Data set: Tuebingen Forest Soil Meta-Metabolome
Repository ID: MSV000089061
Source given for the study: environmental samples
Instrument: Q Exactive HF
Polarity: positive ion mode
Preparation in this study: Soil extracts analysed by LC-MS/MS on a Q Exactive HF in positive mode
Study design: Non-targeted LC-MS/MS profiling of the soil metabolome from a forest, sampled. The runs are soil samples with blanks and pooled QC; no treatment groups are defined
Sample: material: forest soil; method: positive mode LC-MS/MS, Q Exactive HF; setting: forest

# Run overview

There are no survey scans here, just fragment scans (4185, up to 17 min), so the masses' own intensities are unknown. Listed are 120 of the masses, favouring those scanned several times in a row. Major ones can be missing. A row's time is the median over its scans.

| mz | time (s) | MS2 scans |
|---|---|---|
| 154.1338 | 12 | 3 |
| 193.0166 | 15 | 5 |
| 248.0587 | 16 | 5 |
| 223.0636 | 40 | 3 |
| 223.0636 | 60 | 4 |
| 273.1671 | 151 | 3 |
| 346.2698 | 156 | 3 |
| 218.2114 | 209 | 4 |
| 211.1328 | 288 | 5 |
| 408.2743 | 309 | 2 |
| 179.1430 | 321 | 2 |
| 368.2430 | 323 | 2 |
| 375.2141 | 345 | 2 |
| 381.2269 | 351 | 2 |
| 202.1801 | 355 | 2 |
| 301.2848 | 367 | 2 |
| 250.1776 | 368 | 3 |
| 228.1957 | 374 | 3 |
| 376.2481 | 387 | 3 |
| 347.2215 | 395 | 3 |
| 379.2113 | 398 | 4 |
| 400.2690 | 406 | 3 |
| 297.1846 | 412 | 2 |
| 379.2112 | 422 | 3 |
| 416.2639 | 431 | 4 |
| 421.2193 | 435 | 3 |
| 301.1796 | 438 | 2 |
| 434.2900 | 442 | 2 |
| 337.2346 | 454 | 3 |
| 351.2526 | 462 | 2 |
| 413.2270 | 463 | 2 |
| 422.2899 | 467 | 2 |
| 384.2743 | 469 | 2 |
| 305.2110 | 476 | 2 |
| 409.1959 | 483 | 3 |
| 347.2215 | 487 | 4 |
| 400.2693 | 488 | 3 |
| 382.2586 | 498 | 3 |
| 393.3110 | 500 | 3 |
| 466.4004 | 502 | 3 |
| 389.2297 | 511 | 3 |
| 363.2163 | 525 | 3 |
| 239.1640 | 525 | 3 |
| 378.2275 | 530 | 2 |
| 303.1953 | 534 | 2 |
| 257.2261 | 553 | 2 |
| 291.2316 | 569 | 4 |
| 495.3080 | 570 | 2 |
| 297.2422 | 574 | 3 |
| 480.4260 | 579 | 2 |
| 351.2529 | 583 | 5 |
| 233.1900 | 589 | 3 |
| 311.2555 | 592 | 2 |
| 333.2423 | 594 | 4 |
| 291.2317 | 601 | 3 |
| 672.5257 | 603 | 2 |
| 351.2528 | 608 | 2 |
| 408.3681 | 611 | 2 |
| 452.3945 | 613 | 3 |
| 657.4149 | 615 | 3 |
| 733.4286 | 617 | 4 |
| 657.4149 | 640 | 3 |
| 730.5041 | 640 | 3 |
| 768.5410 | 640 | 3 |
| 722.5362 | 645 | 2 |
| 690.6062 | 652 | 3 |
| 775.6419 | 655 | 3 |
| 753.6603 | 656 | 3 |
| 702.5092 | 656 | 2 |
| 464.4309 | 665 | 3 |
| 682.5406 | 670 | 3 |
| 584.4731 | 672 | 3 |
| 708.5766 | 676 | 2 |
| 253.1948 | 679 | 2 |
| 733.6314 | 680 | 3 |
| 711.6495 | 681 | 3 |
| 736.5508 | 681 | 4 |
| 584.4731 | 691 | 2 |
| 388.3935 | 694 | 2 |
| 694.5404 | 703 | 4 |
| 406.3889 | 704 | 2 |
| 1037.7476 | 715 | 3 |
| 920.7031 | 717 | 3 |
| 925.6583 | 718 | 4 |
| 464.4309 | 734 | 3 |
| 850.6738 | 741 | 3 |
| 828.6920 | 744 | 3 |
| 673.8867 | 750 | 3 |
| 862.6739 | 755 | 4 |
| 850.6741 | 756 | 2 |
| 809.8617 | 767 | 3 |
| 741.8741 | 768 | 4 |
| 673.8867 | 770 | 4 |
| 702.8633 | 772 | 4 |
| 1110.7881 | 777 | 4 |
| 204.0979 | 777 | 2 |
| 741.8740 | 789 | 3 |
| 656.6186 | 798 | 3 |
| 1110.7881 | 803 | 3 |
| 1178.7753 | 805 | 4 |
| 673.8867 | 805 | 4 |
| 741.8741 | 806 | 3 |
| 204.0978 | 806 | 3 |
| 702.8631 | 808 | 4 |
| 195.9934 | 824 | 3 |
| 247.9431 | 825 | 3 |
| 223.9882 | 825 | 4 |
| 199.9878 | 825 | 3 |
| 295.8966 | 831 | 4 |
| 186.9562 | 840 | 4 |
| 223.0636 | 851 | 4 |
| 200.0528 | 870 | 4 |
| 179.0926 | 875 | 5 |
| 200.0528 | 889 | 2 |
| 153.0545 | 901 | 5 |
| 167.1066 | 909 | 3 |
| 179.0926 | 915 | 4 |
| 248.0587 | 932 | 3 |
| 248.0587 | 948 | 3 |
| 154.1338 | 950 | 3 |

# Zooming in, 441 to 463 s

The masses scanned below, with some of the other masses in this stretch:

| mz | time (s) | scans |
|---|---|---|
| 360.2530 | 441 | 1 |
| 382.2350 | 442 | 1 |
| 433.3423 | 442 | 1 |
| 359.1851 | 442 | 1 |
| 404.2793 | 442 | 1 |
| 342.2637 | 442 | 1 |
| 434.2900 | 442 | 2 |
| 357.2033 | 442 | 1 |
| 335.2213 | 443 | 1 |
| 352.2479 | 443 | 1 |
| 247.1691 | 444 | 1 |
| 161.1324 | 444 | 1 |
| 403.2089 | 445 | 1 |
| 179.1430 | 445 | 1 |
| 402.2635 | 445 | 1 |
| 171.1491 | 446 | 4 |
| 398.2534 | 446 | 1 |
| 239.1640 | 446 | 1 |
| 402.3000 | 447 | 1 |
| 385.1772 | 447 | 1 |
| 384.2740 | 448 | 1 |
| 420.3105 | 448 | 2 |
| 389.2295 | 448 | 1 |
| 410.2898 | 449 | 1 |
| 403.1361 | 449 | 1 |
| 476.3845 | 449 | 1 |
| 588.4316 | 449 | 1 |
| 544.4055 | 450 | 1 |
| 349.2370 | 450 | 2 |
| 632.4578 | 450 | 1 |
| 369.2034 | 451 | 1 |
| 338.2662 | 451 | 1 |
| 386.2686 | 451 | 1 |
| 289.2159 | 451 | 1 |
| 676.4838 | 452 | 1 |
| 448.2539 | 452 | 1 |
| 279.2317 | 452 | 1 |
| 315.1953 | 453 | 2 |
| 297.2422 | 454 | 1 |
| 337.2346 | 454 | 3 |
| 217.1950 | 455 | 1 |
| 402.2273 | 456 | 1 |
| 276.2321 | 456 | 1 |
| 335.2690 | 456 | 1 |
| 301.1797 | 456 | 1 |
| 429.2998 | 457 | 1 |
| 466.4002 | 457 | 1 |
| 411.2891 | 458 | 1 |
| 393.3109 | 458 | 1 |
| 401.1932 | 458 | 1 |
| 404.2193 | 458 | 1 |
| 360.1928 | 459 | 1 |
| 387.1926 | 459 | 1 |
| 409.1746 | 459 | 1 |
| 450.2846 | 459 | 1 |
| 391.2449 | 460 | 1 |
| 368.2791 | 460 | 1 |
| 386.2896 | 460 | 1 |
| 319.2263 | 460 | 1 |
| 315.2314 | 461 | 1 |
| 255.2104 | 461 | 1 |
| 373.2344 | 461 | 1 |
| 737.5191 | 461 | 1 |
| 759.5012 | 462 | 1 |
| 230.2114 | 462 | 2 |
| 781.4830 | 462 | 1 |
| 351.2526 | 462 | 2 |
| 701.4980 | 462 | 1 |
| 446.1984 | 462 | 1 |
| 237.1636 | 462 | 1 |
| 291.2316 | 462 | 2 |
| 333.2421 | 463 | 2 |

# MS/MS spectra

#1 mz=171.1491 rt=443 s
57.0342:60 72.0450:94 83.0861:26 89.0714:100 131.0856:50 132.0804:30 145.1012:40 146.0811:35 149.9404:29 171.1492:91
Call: Ion C9H19N2O+, likely [M+H]+ of C9H18N2O; structure open.

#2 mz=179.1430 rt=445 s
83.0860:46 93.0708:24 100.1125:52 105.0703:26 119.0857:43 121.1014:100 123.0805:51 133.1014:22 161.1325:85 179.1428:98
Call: Ion formula C12H19O+; adduct and structure open.
Annotated peaks: 83.0860 C6H11+ (loss of C6H8O); 93.0708 C7H9+ (loss of C5H10O); 105.0703 C8H9+ (loss of C4H10O); 119.0857 C9H11+ (loss of C3H8O); 123.0805 C8H11O+ (loss of C4H8); 161.1325 C12H17+ (loss of H2O); 179.1428 C12H19O+ precursor

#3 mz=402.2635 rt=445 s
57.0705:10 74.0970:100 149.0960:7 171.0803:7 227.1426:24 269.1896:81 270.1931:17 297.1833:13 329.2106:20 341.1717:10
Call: Best ion formula, uncertain: C24H36NO4+.
Annotated peaks: 57.0705 C4H9+; 74.0970 C4H12N+; 149.0960 C10H13O+; 171.0803 C12H11O+; 227.1426 C16H19O+; 269.1896 C19H25O+; 329.2106 C21H29O3+ (loss of C3H7NO)

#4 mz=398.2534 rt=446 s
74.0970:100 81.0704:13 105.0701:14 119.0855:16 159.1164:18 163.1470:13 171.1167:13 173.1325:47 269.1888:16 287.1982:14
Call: Best ion formula, uncertain: C21H36NO6+.
Annotated peaks: 81.0704 C6H9+; 105.0701 C8H9+; 119.0855 C9H11+; 159.1164 C12H15+; 171.1167 C13H15+; 173.1325 C13H17+

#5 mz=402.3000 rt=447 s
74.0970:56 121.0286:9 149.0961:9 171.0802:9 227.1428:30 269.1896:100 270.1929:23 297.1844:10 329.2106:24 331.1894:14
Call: Ion C25H40NO3+, likely [M+H]+ of C25H39NO3; structure open.
Annotated peaks: 74.0970 C4H12N+; 121.0286 C7H5O2+; 149.0961 C10H13O+; 171.0802 C12H11O+; 227.1428 C16H19O+; 269.1896 C19H25O+; 329.2106 C21H29O3+ (loss of C4H11N)

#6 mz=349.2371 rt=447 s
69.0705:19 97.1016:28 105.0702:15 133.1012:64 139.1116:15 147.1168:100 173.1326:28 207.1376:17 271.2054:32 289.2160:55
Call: Ion C21H33O4+, likely [M+H]+ of C21H32O4; structure open.
Annotated peaks: 69.0705 C5H9+; 97.1016 C7H13+; 105.0702 C8H9+; 139.1116 C9H15O+; 147.1168 C11H15+; 173.1326 C13H17+; 207.1376 C13H19O2+; 271.2054 C19H27O+ (loss of C2H6O3); 289.2160 C19H29O2+ (loss of C2H4O2)

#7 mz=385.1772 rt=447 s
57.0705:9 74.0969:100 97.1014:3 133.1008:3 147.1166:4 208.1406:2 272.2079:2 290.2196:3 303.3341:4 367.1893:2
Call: Best ion formula, uncertain: C21H30KO4+. This ion alone may not settle the call. Some main peaks are unassigned, so the spectrum may be mixed.

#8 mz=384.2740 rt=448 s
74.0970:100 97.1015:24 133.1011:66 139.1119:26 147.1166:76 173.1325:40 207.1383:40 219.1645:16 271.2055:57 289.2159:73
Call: Ion formula C21H38NO5+; adduct and structure open.
Annotated peaks: 97.1015 C7H13+; 139.1119 C9H15O+; 147.1166 C11H15+; 173.1325 C13H17+; 207.1383 C13H19O2+; 271.2055 C19H27O+; 289.2159 C19H29O2+

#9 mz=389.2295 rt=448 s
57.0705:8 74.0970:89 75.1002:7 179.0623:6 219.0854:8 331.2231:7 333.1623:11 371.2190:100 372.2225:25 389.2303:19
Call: Ion formula C21H34NaO5+; adduct and structure open. This ion alone may not settle the call. Some main peaks are unassigned, so the spectrum may be mixed.

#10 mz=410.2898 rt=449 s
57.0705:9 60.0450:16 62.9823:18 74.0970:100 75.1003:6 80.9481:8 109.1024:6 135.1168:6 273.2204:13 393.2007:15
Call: Ion formula C23H40NO5+; adduct and structure open.
Annotated peaks: 57.0705 C4H9+; 135.1168 C10H15+

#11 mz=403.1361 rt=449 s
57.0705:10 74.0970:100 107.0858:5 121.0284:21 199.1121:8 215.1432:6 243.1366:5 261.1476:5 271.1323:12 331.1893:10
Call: Small ions: 74.0970 C4H12N+.

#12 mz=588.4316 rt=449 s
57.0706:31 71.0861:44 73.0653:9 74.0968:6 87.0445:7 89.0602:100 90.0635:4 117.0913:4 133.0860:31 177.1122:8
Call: Ion C28H62NO11+, likely [M+NH4]+ of C28H58O11; structure open.
Possible structures for C28H58O11 [M+NH4]+ (probability): 50% CCCCCCCCOCCOCCOCCOCCOCCOCCOCCOCCOCCOCCO; 6% CCCCC(CC)COCCOCCOCCOCCOCCOCCOCCOCCOCCOCCO; 44% not listed
Annotated peaks: 57.0706 C4H9+; 71.0861 C5H11+; 73.0653 C4H9O+; 87.0445 C4H7O2+; 89.0602 C4H9O2+; 117.0913 C6H13O2+; 177.1122 C8H17O4+

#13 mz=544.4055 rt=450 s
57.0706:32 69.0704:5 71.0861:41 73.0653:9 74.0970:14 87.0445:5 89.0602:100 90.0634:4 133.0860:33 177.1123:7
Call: [M+NH4]+ of C26H54O10; best candidate, uncertain: CCCCCCCCOCCOCCOCCOCCOCCOCCOCCOCCOCCO.
Possible structures for C26H54O10 [M+NH4]+ (probability): 57% CCCCCCCCOCCOCCOCCOCCOCCOCCOCCOCCOCCO; 7% CCCCC(CC)COCCOCCOCCOCCOCCOCCOCCOCCOCCO; 36% not listed
Annotated peaks: 57.0706 C4H9+; 69.0704 C5H9+; 71.0861 C5H11+; 73.0653 C4H9O+; 87.0445 C4H7O2+; 89.0602 C4H9O2+; 177.1123 C8H17O4+

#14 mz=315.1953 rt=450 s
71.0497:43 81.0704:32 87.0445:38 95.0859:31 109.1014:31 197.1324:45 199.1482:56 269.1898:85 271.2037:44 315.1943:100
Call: Ion formula C20H27O3+; adduct and structure open. Likely class: Prenol lipids.
Annotated peaks: 71.0497 C4H7O+; 81.0704 C6H9+; 87.0445 C4H7O2+; 95.0859 C7H11+; 109.1014 C8H13+; 197.1324 C15H17+; 199.1482 C15H19+; 269.1898 C19H25O+ (loss of CH2O2); 315.1943 C20H27O3+ precursor

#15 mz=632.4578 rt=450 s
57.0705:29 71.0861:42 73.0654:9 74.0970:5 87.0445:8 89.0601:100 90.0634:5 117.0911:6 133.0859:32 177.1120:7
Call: Ion C30H66NO12+, likely [M+NH4]+ of C30H62O12; structure open.
Possible structures for C30H62O12 [M+NH4]+ (probability): 43% CCCCCCCCOCCOCCOCCOCCOCCOCCOCCOCCOCCOCCOCCO; 57% not listed
Annotated peaks: 57.0705 C4H9+; 71.0861 C5H11+; 73.0654 C4H9O+; 87.0445 C4H7O2+; 89.0601 C4H9O2+; 117.0911 C6H13O2+; 177.1120 C8H17O4+

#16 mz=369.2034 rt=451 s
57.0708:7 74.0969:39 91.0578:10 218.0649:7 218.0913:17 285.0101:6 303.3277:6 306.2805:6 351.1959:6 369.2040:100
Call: Ion formula C21H30NaO4+; adduct and structure open. This ion alone may not settle the call.

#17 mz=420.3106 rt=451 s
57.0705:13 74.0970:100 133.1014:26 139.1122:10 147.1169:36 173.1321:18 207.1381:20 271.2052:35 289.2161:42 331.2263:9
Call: Best ion formula, uncertain: C25H42NO4+.
Annotated peaks: 57.0705 C4H9+; 139.1122 C9H15O+; 147.1169 C11H15+; 173.1321 C13H17+; 207.1381 C13H19O2+; 271.2052 C19H27O+; 289.2161 C19H29O2+; 331.2263 C21H31O3+ (loss of C4H11NO)

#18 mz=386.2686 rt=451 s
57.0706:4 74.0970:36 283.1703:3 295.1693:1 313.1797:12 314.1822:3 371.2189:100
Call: Best ion formula, uncertain: C24H36NO3+. This scan alone may not settle the call. Some main peaks are unassigned, so the spectrum may be mixed.

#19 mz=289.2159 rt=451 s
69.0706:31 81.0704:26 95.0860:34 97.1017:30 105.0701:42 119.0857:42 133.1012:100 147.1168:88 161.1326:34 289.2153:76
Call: Ion formula C19H29O2+; adduct and structure open.
Annotated peaks: 69.0706 C5H9+; 81.0704 C6H9+; 95.0860 C7H11+; 97.1017 C7H13+; 105.0701 C8H9+; 119.0857 C9H11+; 147.1168 C11H15+; 161.1326 C12H17+; 289.2153 C19H29O2+ precursor

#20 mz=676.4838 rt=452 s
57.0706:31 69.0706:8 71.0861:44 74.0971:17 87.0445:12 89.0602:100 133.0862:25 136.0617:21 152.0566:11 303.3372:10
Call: [M+NH4]+ of C32H66O13; best candidate, uncertain: CCCCCCCCOCCOCCOCCOCCOCCOCCOCCOCCOCCOCCOCCOCCO.
Possible structures for C32H66O13 [M+NH4]+ (probability): 60% CCCCCCCCOCCOCCOCCOCCOCCOCCOCCOCCOCCOCCOCCOCCO; 40% not listed
Annotated peaks: 57.0706 C4H9+; 69.0706 C5H9+; 71.0861 C5H11+; 87.0445 C4H7O2+; 89.0602 C4H9O2+

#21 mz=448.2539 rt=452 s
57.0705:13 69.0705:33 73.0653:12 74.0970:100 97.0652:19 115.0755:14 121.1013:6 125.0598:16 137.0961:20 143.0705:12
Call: Best ion formula, uncertain: C21H38NO9+.
Annotated peaks: 57.0705 C4H9+; 69.0705 C5H9+; 73.0653 C4H9O+; 97.0652 C6H9O+; 115.0755 C6H11O2+; 125.0598 C7H9O2+; 137.0961 C9H13O+; 143.0705 C7H11O3+

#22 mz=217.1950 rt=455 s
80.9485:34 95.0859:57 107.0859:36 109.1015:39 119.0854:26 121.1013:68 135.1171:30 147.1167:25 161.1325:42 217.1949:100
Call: Ion formula C16H25+; adduct and structure open.
Annotated peaks: 95.0859 C7H11+; 107.0859 C8H11+; 109.1015 C8H13+; 119.0854 C9H11+ (loss of C7H14); 135.1171 C10H15+ (loss of C6H10); 147.1167 C11H15+ (loss of C5H10); 161.1325 C12H17+ (loss of C4H8); 217.1949 C16H25+ precursor

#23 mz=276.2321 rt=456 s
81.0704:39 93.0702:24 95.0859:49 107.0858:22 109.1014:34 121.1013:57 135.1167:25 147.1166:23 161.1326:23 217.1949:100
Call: Best ion formula, uncertain: C18H30NO+.
Annotated peaks: 81.0704 C6H9+; 93.0702 C7H9+; 95.0859 C7H11+; 107.0858 C8H11+; 109.1014 C8H13+; 135.1167 C10H15+; 147.1166 C11H15+; 161.1326 C12H17+; 217.1949 C16H25+ (loss of C2H5NO)

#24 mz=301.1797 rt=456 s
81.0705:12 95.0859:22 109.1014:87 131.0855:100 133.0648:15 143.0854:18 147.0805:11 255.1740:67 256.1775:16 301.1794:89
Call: Ion formula C19H25O3+; adduct and structure open.
Annotated peaks: 81.0705 C6H9+; 95.0859 C7H11+; 109.1014 C8H13+; 131.0855 C10H11+; 133.0648 C9H9O+; 143.0854 C11H11+; 147.0805 C10H11O+; 255.1740 C18H23O+ (loss of CH2O2); 301.1794 C19H25O3+ precursor

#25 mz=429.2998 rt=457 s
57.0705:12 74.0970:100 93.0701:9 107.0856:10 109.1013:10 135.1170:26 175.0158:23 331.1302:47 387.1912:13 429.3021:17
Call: Ion formula C27H41O4+; adduct and structure open. This scan alone may not settle the call. Some main peaks are unassigned, so the spectrum may be mixed.

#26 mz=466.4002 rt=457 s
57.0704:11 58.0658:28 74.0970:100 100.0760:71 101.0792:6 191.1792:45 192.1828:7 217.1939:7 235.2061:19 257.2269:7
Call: Small ions: 100.0760 C5H10NO+.

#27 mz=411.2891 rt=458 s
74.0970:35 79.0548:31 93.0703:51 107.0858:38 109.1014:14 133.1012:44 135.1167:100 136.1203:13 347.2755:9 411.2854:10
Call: Ion formula C27H39O3+; adduct and structure open.
Annotated peaks: 79.0548 C6H7+; 93.0703 C7H9+; 107.0858 C8H11+; 109.1014 C8H13+; 135.1167 C10H15+; 411.2854 C27H39O3+ precursor

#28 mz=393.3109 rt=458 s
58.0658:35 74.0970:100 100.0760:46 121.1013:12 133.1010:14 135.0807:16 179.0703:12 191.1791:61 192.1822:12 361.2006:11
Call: Best ion formula, uncertain: C23H41N2O3+.
Annotated peaks: 58.0658 C3H8N+; 74.0970 C4H12N+; 100.0760 C5H10NO+; 135.0807 C9H11O+; 179.0703 C10H11O3+; 191.1791 C14H23+

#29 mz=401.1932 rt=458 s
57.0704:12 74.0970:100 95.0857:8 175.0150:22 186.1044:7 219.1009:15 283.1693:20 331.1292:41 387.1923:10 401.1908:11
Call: Best ion formula, uncertain: C21H30NaO6+. This ion alone may not settle the call.

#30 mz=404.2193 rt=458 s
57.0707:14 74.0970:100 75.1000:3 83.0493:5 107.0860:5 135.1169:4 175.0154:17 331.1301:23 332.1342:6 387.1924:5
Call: Best ion formula, uncertain: C21H35KNO4+. This ion alone may not settle the call.
Annotated peaks: 57.0707 C4H9+; 74.0970 C4H12N+; 83.0493 C5H7O+; 107.0860 C8H11+; 175.0154 C8H8KO2+; 331.1301 C17H24KO4+ (loss of C4H11N)

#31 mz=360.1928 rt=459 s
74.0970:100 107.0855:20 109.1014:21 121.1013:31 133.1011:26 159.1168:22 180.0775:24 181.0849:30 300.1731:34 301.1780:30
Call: Losses from the precursor: C2H4O2 to 300.1731. Small ions: 159.1168 C12H15+, 109.1014 C8H13+, 107.0855 C8H11+.

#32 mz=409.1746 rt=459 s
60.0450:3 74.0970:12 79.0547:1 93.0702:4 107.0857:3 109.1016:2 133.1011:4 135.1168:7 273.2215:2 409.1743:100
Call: Best ion formula, uncertain: C21H26N2NaO5+. This ion alone may not settle the call.
Annotated peaks: 60.0450 C2H6NO+; 74.0970 C4H12N+; 79.0547 C6H7+; 93.0702 C7H9+; 107.0857 C8H11+; 109.1016 C8H13+; 135.1168 C10H15+; 409.1743 C21H26N2NaO5+ precursor

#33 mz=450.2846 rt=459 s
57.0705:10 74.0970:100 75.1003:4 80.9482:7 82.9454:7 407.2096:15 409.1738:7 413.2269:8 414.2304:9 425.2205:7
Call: Best ion formula, uncertain: C25H40NO6+.
Annotated peaks: 57.0705 C4H9+

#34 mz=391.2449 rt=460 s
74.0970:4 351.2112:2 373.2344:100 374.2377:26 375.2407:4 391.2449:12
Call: [M+Na]+ of C21H36O5; best candidate, uncertain: Carboprost, CCCCCC(C)(O)C=CC1C(O)CC(O)C1CC=CCCCC(=O)O.
Possible structures for C21H36O5 [M+Na]+ (probability): 64% Carboprost, CCCCCC(C)(O)C=CC1C(O)CC(O)C1CC=CCCCC(=O)O; 6% CCCCCC(O)C=CC1C(O)CC(=O)C1CCC(C)CCCC(=O)O; 3% CCCCCC(O)C=CC1C(O)CC(=O)C1CCCCCCC(=O)OC; 27% not listed
Annotated peaks: 373.2344 C21H34NaO4+ (loss of H2O); 391.2449 C21H36NaO5+ precursor

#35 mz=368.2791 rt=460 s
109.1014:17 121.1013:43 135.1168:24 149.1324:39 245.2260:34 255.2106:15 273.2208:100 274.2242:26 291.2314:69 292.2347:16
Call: Ion C21H38NO4+, likely [M+NH4]+ of C21H34O4; structure open.
Annotated peaks: 109.1014 C8H13+; 135.1168 C10H15+; 149.1324 C11H17+; 245.2260 C18H29+; 255.2106 C19H27+; 273.2208 C19H29O+; 291.2314 C19H31O2+ (loss of C2H7NO2)

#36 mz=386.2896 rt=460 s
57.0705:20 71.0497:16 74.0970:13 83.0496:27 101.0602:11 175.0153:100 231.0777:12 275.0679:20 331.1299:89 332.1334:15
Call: Comes out with scan 34, and the two masses fit one molecule, C21H36O5, as [M+Na]+ there and [M+NH4]+ here. So this ion is probably C21H40NO5+.

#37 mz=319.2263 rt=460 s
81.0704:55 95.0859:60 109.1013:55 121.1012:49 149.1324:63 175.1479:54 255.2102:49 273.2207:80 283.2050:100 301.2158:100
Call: Ion formula C20H31O3+; adduct and structure open.
Possible structures (probability): 8% CC1CCC2(CO)C(C(=O)O)=CCCC2C1(C)CCC(CO)CCO as [M+H-2H2O]+; 6% Dihydroagathic acid, C=C1CCC2C(C)(C(=O)O)CCCC2(C)C1CCC(C)CC(=O)O as [M+H-H2O]+; 3% CC(CCC1(C)C(C)CCC2(C)C(C(=O)O)=CCCC21)CC(=O)O as [M+H-H2O]+; 83% not listed
Annotated peaks: 81.0704 C6H9+; 95.0859 C7H11+; 109.1013 C8H13+; 149.1324 C11H17+; 175.1479 C13H19+; 255.2102 C19H27+ (loss of CH2O2 + H2O); 273.2207 C19H29O+ (loss of CH2O2); 283.2050 C20H27O+ (loss of 2 H2O); 301.2158 C20H29O2+ (loss of H2O)

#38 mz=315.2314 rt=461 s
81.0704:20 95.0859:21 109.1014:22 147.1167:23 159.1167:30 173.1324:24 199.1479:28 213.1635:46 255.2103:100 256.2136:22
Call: Appears at about the same time as scan 35, and together they fit one molecule, C21H34O4, as [M+NH4]+ there and [M+H-2H2O]+ here. The ion is then C21H31O2+.
Annotated peaks: 81.0704 C6H9+; 95.0859 C7H11+; 109.1014 C8H13+; 147.1167 C11H15+; 159.1167 C12H15+; 173.1324 C13H17+; 199.1479 C15H19+; 213.1635 C16H21+; 255.2103 C19H27+ (loss of C2H4O2)

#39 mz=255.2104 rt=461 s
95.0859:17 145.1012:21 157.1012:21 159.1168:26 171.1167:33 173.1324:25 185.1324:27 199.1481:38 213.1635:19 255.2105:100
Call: Ion formula C19H27+; adduct and structure open.
Annotated peaks: 95.0859 C7H11+; 145.1012 C11H13+; 157.1012 C12H13+ (loss of C7H14); 159.1168 C12H15+ (loss of C7H12); 171.1167 C13H15+ (loss of C6H12); 173.1324 C13H17+ (loss of C6H10); 185.1324 C14H17+ (loss of C5H10); 199.1481 C15H19+ (loss of C4H8); 213.1635 C16H21+ (loss of C3H6); 255.2105 C19H27+ precursor

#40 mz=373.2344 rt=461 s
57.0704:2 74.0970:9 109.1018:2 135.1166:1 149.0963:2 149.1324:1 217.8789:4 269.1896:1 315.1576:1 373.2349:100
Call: Comes out with scan 35, and together they fit one molecule, C21H34O4, as [M+NH4]+ there and [M+Na]+ here. So this ion is probably C21H34NaO4+.

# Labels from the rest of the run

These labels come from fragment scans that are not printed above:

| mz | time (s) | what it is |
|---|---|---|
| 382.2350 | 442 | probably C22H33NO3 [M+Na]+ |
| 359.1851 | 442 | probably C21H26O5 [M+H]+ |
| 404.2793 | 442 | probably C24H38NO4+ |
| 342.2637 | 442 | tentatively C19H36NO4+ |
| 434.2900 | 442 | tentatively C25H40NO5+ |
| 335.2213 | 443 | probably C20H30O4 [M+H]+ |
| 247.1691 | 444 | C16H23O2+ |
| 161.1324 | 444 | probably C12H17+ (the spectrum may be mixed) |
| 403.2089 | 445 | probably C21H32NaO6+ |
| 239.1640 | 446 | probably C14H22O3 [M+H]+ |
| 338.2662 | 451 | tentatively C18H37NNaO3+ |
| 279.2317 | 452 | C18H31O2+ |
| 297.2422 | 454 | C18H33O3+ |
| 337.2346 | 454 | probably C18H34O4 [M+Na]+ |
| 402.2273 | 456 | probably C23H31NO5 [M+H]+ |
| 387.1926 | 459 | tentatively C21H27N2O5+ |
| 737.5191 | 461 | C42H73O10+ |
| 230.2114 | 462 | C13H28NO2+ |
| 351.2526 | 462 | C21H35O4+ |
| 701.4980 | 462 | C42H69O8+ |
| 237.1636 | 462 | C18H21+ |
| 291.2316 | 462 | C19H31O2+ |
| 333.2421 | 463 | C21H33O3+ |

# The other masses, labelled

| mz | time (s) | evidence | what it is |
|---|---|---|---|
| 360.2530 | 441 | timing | probably [M+H]+ of the molecule that gives 382.2350 (C22H33NO3) |
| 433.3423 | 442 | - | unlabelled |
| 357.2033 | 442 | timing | probably [M+Na]+ of the molecule that gives 335.2213 (C20H30O4) |
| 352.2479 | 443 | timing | probably [M+NH4]+ of the molecule that gives 335.2213 (C20H30O4) |
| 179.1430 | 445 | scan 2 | C12H19O+ |
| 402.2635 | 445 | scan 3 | tentatively C24H36NO4+ |
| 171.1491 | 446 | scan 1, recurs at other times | probably C9H18N2O [M+H]+ (perhaps background, or a peak's tail) |
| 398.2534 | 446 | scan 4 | tentatively C21H36NO6+ |
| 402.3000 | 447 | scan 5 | probably C25H39NO3 [M+H]+ |
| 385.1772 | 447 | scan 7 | tentatively C21H30KO4+ (the spectrum may be mixed) |
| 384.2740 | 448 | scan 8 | C21H38NO5+ |
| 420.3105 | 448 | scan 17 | tentatively C25H42NO4+ |
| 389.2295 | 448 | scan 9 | probably C21H34NaO5+ (the spectrum may be mixed) |
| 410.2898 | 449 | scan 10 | C23H40NO5+ |
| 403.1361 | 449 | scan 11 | unlabelled |
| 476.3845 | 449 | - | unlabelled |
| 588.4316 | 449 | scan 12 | probably C28H58O11 [M+NH4]+ |
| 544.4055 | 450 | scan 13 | tentatively CCCCCCCCOCCOCCOCCOCCOCCOCCOCCOCCOCCO, C26H54O10 [M+NH4]+, usually a lab contaminant |
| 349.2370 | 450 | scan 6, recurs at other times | probably C21H32O4 [M+H]+ (perhaps background, or a peak's tail) |
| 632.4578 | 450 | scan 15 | probably C30H62O12 [M+NH4]+ |
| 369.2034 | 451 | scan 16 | probably C21H30NaO4+ |
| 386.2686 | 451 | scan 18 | tentatively C24H36NO3+ (the spectrum may be mixed) |
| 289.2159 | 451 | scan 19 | C19H29O2+ |
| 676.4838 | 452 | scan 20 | tentatively CCCCCCCCOCCOCCOCCOCCOCCOCCOCCOCCOCCOCCOCCOCCO, C32H66O13 [M+NH4]+, usually a lab contaminant |
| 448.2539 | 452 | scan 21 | tentatively C21H38NO9+ |
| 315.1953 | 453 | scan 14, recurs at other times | C20H27O3+ (perhaps background, or a peak's tail) |
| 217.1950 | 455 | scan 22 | C16H25+ |
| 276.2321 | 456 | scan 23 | tentatively C18H30NO+ |
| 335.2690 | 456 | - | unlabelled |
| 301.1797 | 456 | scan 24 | C19H25O3+ |
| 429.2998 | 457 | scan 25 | probably C27H41O4+ (the spectrum may be mixed) |
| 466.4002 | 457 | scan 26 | unlabelled |
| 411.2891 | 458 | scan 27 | C27H39O3+ |
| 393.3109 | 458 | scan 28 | tentatively C23H41N2O3+ |
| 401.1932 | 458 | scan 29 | tentatively C21H30NaO6+ |
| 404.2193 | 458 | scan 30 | tentatively C21H35KNO4+ |
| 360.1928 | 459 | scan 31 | unlabelled |
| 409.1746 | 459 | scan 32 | tentatively C21H26N2NaO5+ |
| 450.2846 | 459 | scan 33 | tentatively C25H40NO6+ |
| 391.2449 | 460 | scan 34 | tentatively Carboprost, C21H36O5 [M+Na]+ |
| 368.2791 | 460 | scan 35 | probably C21H34O4 [M+NH4]+ |
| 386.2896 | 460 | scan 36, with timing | probably [M+NH4]+ of the molecule that gives 391.2449 (tentatively Carboprost) |
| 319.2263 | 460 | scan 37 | C20H31O3+ |
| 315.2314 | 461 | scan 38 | C21H31O2+ |
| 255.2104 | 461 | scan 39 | C19H27+ |
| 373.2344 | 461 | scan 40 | probably C21H34NaO4+ |
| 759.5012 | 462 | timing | probably [2M+Na]+ of the molecule that gives 391.2449 (tentatively Carboprost) |
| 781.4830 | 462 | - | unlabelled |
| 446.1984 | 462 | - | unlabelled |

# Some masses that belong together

- At 442 s, 2 masses probably come from one molecule, C22H33NO3: 382.2350 [M+Na]+ and 360.2530 [M+H]+.
- At 443 s, 3 masses probably come from one molecule, C20H30O4: 335.2213 [M+H]+, 357.2033 [M+Na]+ and 352.2479 [M+NH4]+.
- At 460 s, 3 masses probably come from one molecule, tentatively Carboprost (C21H36O5): 391.2449 [M+Na]+, 386.2896 [M+NH4]+ and 759.5012 [2M+Na]+.